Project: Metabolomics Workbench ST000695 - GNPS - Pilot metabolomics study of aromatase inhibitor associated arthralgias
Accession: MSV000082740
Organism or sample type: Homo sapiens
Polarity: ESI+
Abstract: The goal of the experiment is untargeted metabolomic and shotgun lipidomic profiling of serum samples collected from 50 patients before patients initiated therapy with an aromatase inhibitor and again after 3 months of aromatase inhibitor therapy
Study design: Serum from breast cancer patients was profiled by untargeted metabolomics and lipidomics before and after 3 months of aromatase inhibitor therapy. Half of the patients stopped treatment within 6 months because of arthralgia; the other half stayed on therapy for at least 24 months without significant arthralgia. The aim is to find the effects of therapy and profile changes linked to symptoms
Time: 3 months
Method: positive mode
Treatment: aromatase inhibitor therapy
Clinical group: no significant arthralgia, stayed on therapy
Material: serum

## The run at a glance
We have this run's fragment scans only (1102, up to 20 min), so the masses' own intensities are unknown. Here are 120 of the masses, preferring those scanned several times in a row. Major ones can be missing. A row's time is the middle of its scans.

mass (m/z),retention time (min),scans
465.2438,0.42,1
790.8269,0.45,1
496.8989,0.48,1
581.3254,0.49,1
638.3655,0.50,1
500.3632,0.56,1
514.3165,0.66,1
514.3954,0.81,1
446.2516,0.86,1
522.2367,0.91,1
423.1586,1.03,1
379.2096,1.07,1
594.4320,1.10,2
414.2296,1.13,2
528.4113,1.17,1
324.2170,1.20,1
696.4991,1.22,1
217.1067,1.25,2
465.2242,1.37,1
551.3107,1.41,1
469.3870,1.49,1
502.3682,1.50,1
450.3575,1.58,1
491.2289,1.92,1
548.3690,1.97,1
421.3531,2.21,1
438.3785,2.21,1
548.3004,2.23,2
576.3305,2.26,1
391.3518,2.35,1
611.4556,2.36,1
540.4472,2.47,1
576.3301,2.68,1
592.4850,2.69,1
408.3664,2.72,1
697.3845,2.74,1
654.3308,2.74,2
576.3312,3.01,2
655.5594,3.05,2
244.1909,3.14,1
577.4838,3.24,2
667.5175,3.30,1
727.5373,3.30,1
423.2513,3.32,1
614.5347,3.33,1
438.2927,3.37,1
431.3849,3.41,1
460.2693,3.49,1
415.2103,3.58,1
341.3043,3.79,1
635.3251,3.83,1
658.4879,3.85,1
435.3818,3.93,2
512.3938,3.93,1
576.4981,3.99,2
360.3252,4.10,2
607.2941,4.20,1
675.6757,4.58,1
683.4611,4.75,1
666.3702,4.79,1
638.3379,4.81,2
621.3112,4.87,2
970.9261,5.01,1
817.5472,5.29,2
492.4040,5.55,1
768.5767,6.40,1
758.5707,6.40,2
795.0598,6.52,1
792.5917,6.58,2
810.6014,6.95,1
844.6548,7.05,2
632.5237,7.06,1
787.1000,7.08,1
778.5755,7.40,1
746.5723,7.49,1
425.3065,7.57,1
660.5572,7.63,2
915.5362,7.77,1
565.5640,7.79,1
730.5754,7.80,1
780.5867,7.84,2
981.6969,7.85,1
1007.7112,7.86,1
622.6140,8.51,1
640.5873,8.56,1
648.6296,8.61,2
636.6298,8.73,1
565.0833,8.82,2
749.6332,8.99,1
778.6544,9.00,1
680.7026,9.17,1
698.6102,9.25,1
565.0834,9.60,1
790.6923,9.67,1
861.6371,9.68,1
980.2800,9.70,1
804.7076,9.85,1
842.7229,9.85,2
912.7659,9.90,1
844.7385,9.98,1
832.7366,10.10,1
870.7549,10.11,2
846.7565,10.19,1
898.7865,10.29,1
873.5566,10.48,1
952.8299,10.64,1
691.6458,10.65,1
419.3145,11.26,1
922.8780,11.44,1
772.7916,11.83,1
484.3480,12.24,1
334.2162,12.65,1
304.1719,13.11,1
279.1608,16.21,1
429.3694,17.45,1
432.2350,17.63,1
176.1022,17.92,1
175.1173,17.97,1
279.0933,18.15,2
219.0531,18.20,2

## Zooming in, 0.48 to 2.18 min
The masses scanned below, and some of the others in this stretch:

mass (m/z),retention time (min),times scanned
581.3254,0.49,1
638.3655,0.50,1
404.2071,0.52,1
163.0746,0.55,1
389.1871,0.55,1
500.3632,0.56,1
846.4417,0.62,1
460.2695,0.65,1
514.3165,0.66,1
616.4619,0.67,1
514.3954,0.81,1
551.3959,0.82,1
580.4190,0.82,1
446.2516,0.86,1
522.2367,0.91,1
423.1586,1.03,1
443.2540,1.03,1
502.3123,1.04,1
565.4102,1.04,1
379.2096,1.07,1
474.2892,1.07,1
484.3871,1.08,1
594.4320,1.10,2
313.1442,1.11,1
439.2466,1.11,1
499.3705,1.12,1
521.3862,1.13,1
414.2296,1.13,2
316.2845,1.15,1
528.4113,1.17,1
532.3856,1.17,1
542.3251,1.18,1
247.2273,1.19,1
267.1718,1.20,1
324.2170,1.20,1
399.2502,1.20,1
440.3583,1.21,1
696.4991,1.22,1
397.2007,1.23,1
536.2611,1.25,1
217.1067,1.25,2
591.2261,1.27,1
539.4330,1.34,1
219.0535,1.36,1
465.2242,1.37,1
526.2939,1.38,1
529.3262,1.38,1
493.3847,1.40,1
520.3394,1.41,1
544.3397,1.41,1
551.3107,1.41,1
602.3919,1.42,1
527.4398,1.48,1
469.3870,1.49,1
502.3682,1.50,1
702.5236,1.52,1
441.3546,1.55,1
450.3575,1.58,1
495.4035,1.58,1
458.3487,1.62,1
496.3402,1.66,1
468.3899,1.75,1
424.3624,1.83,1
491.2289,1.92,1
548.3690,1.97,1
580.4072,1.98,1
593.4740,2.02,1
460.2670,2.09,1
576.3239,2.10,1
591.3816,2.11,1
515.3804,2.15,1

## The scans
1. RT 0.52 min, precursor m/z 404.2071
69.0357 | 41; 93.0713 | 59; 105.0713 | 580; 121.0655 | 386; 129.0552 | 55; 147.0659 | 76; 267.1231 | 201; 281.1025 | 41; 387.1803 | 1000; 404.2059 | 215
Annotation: Ion C22H30NO6+, likely [M+NH4]+ of C22H26O6; structure open.
Peak assignments: 404.2059 C22H30NO6+ precursor; 387.1803 C22H27O6+; 281.1025 C14H17O6+; 267.1231 C14H19O5+; 147.0659 C6H11O4+; 129.0552 C6H9O3+; 121.0655 C8H9O+; 105.0713 C8H9+; 93.0713 C7H9+
Ranked candidates for C22H26O6 [M+NH4]+: Cc1ccc(C2OC3COC(c4ccc(C)cc4)OC3C(C(O)CO)O2)cc1: 0.47; Cc1cccc(C2OC3COC(c4cccc(C)c4)OC3C(C(O)CO)O2)c1: 0.06; Cc1ccccc1C1OC2COC(c3ccccc3C)OC2C(C(O)CO)O1: 0.05; Cc1ccc(C2OCC(C3OC(c4ccc(C)cc4)OC3C(O)CO)O2)cc1: 0.04; other: 0.38

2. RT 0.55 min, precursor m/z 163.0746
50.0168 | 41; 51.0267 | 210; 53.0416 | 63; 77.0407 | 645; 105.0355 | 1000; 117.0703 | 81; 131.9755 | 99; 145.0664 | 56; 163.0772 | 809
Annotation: Tentative composition C10H11O2+. Possibly formed in the source. Some main peaks are unassigned, so the spectrum may be mixed.

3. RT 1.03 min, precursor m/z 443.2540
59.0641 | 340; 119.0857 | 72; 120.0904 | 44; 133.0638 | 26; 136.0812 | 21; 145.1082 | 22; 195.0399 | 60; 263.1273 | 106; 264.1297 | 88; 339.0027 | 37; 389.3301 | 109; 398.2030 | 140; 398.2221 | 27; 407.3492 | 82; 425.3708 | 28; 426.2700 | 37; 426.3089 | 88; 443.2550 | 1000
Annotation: Low-mass fragments fit 145.1082 C5H13N4O+, 119.0857 C9H11+. No confident formula. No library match.

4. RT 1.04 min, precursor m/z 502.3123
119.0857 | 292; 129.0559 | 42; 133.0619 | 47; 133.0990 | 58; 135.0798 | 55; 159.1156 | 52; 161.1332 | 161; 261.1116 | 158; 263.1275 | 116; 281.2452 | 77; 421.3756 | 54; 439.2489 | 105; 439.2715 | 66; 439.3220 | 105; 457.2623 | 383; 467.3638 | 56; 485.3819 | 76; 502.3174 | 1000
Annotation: Low-mass fragments fit 161.1332 C12H17+, 119.0857 C9H11+. No confident formula. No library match.

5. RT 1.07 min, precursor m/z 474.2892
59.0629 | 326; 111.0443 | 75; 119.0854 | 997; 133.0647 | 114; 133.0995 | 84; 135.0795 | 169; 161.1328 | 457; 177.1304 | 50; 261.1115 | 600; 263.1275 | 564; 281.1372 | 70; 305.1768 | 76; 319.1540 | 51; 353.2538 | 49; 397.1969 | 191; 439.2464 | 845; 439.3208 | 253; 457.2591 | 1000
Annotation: Low-mass fragments fit 161.1328 C12H17+, 119.0854 C9H11+. No confident formula. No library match.

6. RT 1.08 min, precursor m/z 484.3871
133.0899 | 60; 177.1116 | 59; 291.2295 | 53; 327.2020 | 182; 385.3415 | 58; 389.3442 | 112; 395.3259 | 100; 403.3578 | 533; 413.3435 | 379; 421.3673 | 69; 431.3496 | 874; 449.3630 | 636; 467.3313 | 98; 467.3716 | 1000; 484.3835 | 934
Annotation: Tentative composition C24H54NO8+. This spectrum alone may not be enough to confirm it. Some main peaks are unassigned, so the spectrum may be mixed.

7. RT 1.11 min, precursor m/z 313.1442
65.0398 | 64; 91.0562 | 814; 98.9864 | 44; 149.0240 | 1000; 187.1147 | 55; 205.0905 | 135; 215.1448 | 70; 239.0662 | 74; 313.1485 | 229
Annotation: [M+H]+ of C19H20O4; probably Benzyl butyl phthalate, CCCCOC(=O)c1ccccc1C(=O)OCc1ccccc1 or a near isomer. Likely class: Benzene and substituted derivatives. This scan alone may not settle the call.
Peak assignments: 215.1448 C15H19O+; 149.0240 C8H5O3+; 65.0398 C5H5+

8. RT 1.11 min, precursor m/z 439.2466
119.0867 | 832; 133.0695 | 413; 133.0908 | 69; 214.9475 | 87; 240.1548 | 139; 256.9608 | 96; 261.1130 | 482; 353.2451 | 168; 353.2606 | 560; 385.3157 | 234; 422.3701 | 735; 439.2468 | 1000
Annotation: Mass differences fit C3H2O3 to 353.2451. Low-mass fragments fit 119.0867 C9H11+. No confident formula. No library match.

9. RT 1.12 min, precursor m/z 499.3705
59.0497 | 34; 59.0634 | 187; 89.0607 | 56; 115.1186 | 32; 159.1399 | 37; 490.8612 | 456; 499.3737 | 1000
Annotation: Low-mass fragments fit 89.0607 C4H9O2+, 59.0497 C3H7O+. No confident formula. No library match.

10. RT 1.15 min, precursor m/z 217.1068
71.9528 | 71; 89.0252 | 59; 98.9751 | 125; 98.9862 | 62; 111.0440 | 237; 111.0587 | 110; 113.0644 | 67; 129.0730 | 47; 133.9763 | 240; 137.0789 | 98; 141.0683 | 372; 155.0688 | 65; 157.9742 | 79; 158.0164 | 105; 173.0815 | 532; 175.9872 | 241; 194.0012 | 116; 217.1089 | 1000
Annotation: Composition C10H17O5+; not identified further. This scan alone may not settle the call.

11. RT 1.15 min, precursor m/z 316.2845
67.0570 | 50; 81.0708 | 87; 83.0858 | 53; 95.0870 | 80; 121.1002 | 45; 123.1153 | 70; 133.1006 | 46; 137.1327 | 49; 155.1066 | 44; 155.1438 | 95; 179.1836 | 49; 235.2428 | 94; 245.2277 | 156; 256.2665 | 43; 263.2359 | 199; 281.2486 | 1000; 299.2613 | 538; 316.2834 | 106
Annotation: Ion C18H38NO3+, likely [M+NH4]+ of C18H34O3; structure open. Likely class: Fatty Acyls.
Peak assignments: 316.2834 C18H38NO3+ precursor; 281.2486 C18H33O2+; 263.2359 C18H31O+; 245.2277 C18H29+; 235.2428 C17H31+; 155.1438 C10H19O+; 155.1066 C9H15O2+; 137.1327 C10H17+; 133.1006 C10H13+; 83.0858 C6H11+; 81.0708 C6H9+
Ranked candidates for C18H34O3 [M+NH4]+: 10-Oxooctadecanoic acid, CCCCCCCCC(=O)CCCCCCCCC(=O)O: 0.19; FA 18:1+1O, CCCCCCCCC1OC1CCCCCCCC(=O)O: 0.13; 9-Oxooctadecanoic acid, CCCCCCCCCC(=O)CCCCCCCC(=O)O: 0.10; 8-oxo-octadecanoic acid, CCCCCCCCCCC(=O)CCCCCCC(=O)O: 0.03; 12-Oxooctadecanoic acid, CCCCCCC(=O)CCCCCCCCCCC(=O)O: 0.03; other: 0.52

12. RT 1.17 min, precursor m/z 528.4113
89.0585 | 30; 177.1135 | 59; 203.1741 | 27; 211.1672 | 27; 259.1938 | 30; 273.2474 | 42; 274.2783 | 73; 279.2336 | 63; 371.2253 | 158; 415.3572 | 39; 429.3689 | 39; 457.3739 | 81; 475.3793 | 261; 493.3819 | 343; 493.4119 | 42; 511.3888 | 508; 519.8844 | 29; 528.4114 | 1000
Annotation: Tentative composition C26H58NO9+. This scan alone may not settle the call.

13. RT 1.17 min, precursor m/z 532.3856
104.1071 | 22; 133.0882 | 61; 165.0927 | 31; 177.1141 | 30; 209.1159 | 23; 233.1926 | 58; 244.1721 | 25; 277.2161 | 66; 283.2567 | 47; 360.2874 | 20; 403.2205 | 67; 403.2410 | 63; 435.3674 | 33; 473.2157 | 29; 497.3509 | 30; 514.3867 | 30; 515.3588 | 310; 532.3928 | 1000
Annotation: Mass differences fit NH3 to 515.3588. Low-mass fragments fit 104.1071 C5H14NO+. No confident formula. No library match.

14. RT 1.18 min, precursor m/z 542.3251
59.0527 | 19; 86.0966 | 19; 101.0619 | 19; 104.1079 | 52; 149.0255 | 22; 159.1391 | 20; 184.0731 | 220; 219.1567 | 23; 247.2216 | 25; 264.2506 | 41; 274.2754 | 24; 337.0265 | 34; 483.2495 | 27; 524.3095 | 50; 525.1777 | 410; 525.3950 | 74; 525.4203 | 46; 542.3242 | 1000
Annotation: Composition C28H49NO7P+; not identified further.

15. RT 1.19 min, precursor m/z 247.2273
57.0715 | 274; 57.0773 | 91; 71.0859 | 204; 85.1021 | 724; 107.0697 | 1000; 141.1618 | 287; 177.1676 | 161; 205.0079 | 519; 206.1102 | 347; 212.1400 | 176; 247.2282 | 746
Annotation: Tentative composition C14H31O3+.
Peak assignments: 247.2282 C14H31O3+ precursor; 107.0697 C4H11O3+; 85.1021 C6H13+; 71.0859 C5H11+
Ranked candidates for C14H30O3 [M+H]+: 2-[2-(2-methylnonoxy)ethoxy]ethanol, CCCCCCCC(C)COCCOCCO: 0.11; 2-(2-decoxyethoxy)ethanol, CCCCCCCCCCOCCOCCO: 0.07; 2-[2-(3-methylnonoxy)ethoxy]ethanol, CCCCCCC(C)CCOCCOCCO: 0.05; other: 0.77

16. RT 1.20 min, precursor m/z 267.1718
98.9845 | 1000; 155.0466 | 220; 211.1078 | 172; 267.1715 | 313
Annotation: Best structure, with high confidence: Tributyl phosphate, CCCCOP(=O)(OCCCC)OCCCC (C12H27O4P, [M+H]+). Likely class: Organic phosphoric acids and derivatives.
Peak assignments: 267.1715 C12H28O4P+ precursor; 155.0466 C4H12O4P+; 98.9845 H4O4P+
Ranked candidates for C12H27O4P [M+H]+: Tributyl phosphate, CCCCOP(=O)(OCCCC)OCCCC: 0.92; other: 0.08

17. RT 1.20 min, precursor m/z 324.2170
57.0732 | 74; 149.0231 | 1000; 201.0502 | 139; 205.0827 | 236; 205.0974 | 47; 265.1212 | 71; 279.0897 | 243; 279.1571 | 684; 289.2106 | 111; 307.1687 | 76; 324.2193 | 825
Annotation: Tentative composition C18H30NO4+. This scan alone may not settle the call.

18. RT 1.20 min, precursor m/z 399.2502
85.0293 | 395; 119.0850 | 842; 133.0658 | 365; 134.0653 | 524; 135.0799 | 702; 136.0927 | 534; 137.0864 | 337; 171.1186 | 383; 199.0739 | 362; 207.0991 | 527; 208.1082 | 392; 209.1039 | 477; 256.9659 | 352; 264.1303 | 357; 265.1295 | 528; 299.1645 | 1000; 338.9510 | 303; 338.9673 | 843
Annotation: [M+H]+ of C18H39O7P; best candidate, uncertain: Tri(butoxyethyl)phosphate, CCCCOCCOP(=O)(OCCOCCCC)OCCOCCCC.

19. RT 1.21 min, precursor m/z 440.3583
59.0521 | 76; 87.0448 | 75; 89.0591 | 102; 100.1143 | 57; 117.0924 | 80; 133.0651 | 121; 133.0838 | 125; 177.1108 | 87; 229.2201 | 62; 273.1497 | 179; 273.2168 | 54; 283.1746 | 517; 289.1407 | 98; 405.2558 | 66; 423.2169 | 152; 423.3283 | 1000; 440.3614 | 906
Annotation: Composition C22H50NO7+; not identified further. This scan alone may not settle the call.

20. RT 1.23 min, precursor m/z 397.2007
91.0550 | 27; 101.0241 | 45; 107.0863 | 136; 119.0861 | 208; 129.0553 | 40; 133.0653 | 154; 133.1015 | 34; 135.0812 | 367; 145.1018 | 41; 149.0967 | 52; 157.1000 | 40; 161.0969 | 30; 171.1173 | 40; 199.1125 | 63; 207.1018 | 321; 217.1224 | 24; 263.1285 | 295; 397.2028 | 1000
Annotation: Tentative composition C24H29O5+.
Peak assignments: 397.2028 C24H29O5+ precursor; 263.1285 C15H19O4+; 217.1224 C14H17O2+; 207.1018 C12H15O3+; 199.1125 C14H15O+; 171.1173 C13H15+; 161.0969 C11H13O+; 149.0967 C10H13O+; 145.1018 C11H13+; 135.0812 C9H11O+; 133.1015 C10H13+; 133.0653 C9H9O+; 129.0553 C6H9O3+; 119.0861 C9H11+; 107.0863 C8H11+; 101.0241 C4H5O3+; 91.0550 C7H7+
Ranked candidates for C24H30O6 [M+H-H2O]+: Dimethyldibenzylidene sorbitol, Cc1ccc(C2OC3COC(c4ccc(C)c(C)c4)OC3C(C(O)CO)O2)cc1C: 0.10; Cc1cc(C)cc(C2OC3COC(c4cc(C)cc(C)c4)OC3C(C(O)CO)O2)c1: 0.03; other: 0.87

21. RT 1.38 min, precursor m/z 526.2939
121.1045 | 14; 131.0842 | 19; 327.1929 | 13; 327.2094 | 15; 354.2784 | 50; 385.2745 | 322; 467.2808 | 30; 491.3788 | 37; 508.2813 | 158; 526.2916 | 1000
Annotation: [M+H]+ of LPE 22:6, C27H44NO7P (rule-based lipid annotation). The chain is known only by its carbons and double bonds.
Peak assignments: 526.2916 C27H45NO7P+ precursor; 508.2813 C27H43NO6P+; 385.2745 C25H37O3+; 327.1929 C14H32O6P+

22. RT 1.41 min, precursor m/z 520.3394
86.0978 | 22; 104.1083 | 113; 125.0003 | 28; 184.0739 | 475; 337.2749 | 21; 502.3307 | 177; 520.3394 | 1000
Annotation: Level 3: LPC 18:2 | C26H50NO7P | [M+H]+.
Peak assignments: 520.3394 C26H51NO7P+ precursor; 502.3307 C26H49NO6P+; 337.2749 C21H37O3+; 184.0739 C5H15NO4P+; 125.0003 C2H6O4P+; 104.1083 C5H14NO+; 86.0978 C5H12N+

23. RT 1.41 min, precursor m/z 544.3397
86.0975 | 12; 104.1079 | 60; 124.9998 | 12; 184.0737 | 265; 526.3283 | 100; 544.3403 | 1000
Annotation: LPC 20:4, C28H50NO7P, [M+H]+; lysophosphatidylcholine by its class-specific fragments.
Peak assignments: 544.3403 C28H51NO7P+ precursor; 526.3283 C28H49NO6P+; 184.0737 C5H15NO4P+; 124.9998 C2H6O4P+; 104.1079 C5H14NO+; 86.0975 C5H12N+

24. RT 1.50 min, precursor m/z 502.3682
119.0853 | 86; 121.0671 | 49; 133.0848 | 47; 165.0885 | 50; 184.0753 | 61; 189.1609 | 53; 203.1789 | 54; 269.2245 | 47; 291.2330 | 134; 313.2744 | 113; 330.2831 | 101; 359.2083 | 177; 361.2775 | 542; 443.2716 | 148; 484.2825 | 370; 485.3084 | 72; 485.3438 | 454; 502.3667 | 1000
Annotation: Mass differences fit NH3 to 485.3438. Low-mass fragments fit 119.0853 C9H11+. No confident formula. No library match.

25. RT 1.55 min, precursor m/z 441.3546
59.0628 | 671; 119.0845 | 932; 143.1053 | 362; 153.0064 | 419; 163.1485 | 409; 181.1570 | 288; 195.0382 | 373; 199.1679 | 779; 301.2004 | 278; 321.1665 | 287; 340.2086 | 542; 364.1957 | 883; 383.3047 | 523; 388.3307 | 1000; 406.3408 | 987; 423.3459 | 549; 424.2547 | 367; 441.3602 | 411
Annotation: Mass differences fit H2O to 423.3459. Low-mass fragments fit 163.1485 C12H19+. No confident formula. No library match.

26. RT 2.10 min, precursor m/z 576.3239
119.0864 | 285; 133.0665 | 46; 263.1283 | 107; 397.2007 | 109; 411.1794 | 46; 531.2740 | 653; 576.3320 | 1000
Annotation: Low-mass fragments fit 119.0864 C9H11+. Candidate ion formulas, none certain: C26H52NNaO9P+ 0.41. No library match.

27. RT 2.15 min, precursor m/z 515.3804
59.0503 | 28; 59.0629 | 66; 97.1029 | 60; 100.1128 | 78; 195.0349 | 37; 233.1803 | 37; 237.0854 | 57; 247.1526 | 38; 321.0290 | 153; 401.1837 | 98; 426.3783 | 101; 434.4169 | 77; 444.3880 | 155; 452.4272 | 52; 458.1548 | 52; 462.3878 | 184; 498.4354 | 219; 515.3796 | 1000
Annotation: Low-mass fragments fit 100.1128 C6H14N+, 59.0503 C3H7O+. No confident formula. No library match.

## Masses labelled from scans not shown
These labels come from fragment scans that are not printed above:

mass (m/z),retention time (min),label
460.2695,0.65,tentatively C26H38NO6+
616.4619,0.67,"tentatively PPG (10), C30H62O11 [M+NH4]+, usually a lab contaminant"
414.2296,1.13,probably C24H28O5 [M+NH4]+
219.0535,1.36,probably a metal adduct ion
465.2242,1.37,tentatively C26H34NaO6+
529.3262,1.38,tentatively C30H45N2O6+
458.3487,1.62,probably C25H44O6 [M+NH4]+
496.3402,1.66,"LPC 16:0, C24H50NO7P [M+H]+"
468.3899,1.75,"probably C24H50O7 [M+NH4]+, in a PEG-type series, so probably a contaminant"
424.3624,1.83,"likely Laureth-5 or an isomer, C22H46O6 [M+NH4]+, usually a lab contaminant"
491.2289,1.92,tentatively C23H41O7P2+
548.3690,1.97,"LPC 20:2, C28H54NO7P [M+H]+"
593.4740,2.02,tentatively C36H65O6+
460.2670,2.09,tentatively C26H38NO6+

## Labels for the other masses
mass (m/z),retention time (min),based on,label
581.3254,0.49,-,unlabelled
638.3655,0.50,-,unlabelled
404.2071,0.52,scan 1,probably C22H26O6 [M+NH4]+
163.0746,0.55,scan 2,tentatively C10H11O2+ (the spectrum may be mixed)
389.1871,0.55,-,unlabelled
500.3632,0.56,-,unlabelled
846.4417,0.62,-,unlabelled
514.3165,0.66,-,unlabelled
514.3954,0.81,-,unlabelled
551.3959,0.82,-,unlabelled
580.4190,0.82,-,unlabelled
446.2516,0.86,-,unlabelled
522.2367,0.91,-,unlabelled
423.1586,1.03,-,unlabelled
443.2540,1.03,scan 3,unlabelled
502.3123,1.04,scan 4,unlabelled
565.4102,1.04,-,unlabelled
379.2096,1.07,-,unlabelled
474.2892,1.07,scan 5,unlabelled
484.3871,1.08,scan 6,tentatively C24H54NO8+ (the spectrum may be mixed)
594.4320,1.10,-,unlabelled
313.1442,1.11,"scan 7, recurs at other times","likely Benzyl butyl phthalate or an isomer, C19H20O4 [M+H]+, usually a lab contaminant (perhaps background, or a peak's tail)"
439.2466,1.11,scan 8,unlabelled
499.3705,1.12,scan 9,unlabelled
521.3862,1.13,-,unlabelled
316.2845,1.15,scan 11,probably C18H34O3 [M+NH4]+
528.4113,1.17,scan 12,tentatively C26H58NO9+
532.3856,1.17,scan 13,unlabelled
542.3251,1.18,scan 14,probably C28H49NO7P+
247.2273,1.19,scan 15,tentatively C14H31O3+
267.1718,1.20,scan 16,"Tributyl phosphate, C12H27O4P [M+H]+, usually a lab contaminant"
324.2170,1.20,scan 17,tentatively C18H30NO4+
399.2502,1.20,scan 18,"tentatively Tri(butoxyethyl)phosphate, C18H39O7P [M+H]+, usually a lab contaminant"
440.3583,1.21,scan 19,probably C22H50NO7+
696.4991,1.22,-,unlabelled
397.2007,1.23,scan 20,tentatively C24H29O5+
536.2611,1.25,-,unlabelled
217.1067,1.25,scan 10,probably C10H17O5+
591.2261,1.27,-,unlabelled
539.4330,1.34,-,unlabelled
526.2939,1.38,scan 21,"LPE 22:6, C27H44NO7P [M+H]+"
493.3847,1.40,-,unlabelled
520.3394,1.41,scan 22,"LPC 18:2, C26H50NO7P [M+H]+"
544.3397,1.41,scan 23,"LPC 20:4, C28H50NO7P [M+H]+"
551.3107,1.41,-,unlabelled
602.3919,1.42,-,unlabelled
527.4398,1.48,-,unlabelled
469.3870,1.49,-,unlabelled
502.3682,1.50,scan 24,unlabelled
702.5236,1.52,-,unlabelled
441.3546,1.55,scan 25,unlabelled
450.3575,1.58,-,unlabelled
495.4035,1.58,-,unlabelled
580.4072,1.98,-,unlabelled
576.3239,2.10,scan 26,unlabelled
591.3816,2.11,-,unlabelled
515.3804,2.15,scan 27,unlabelled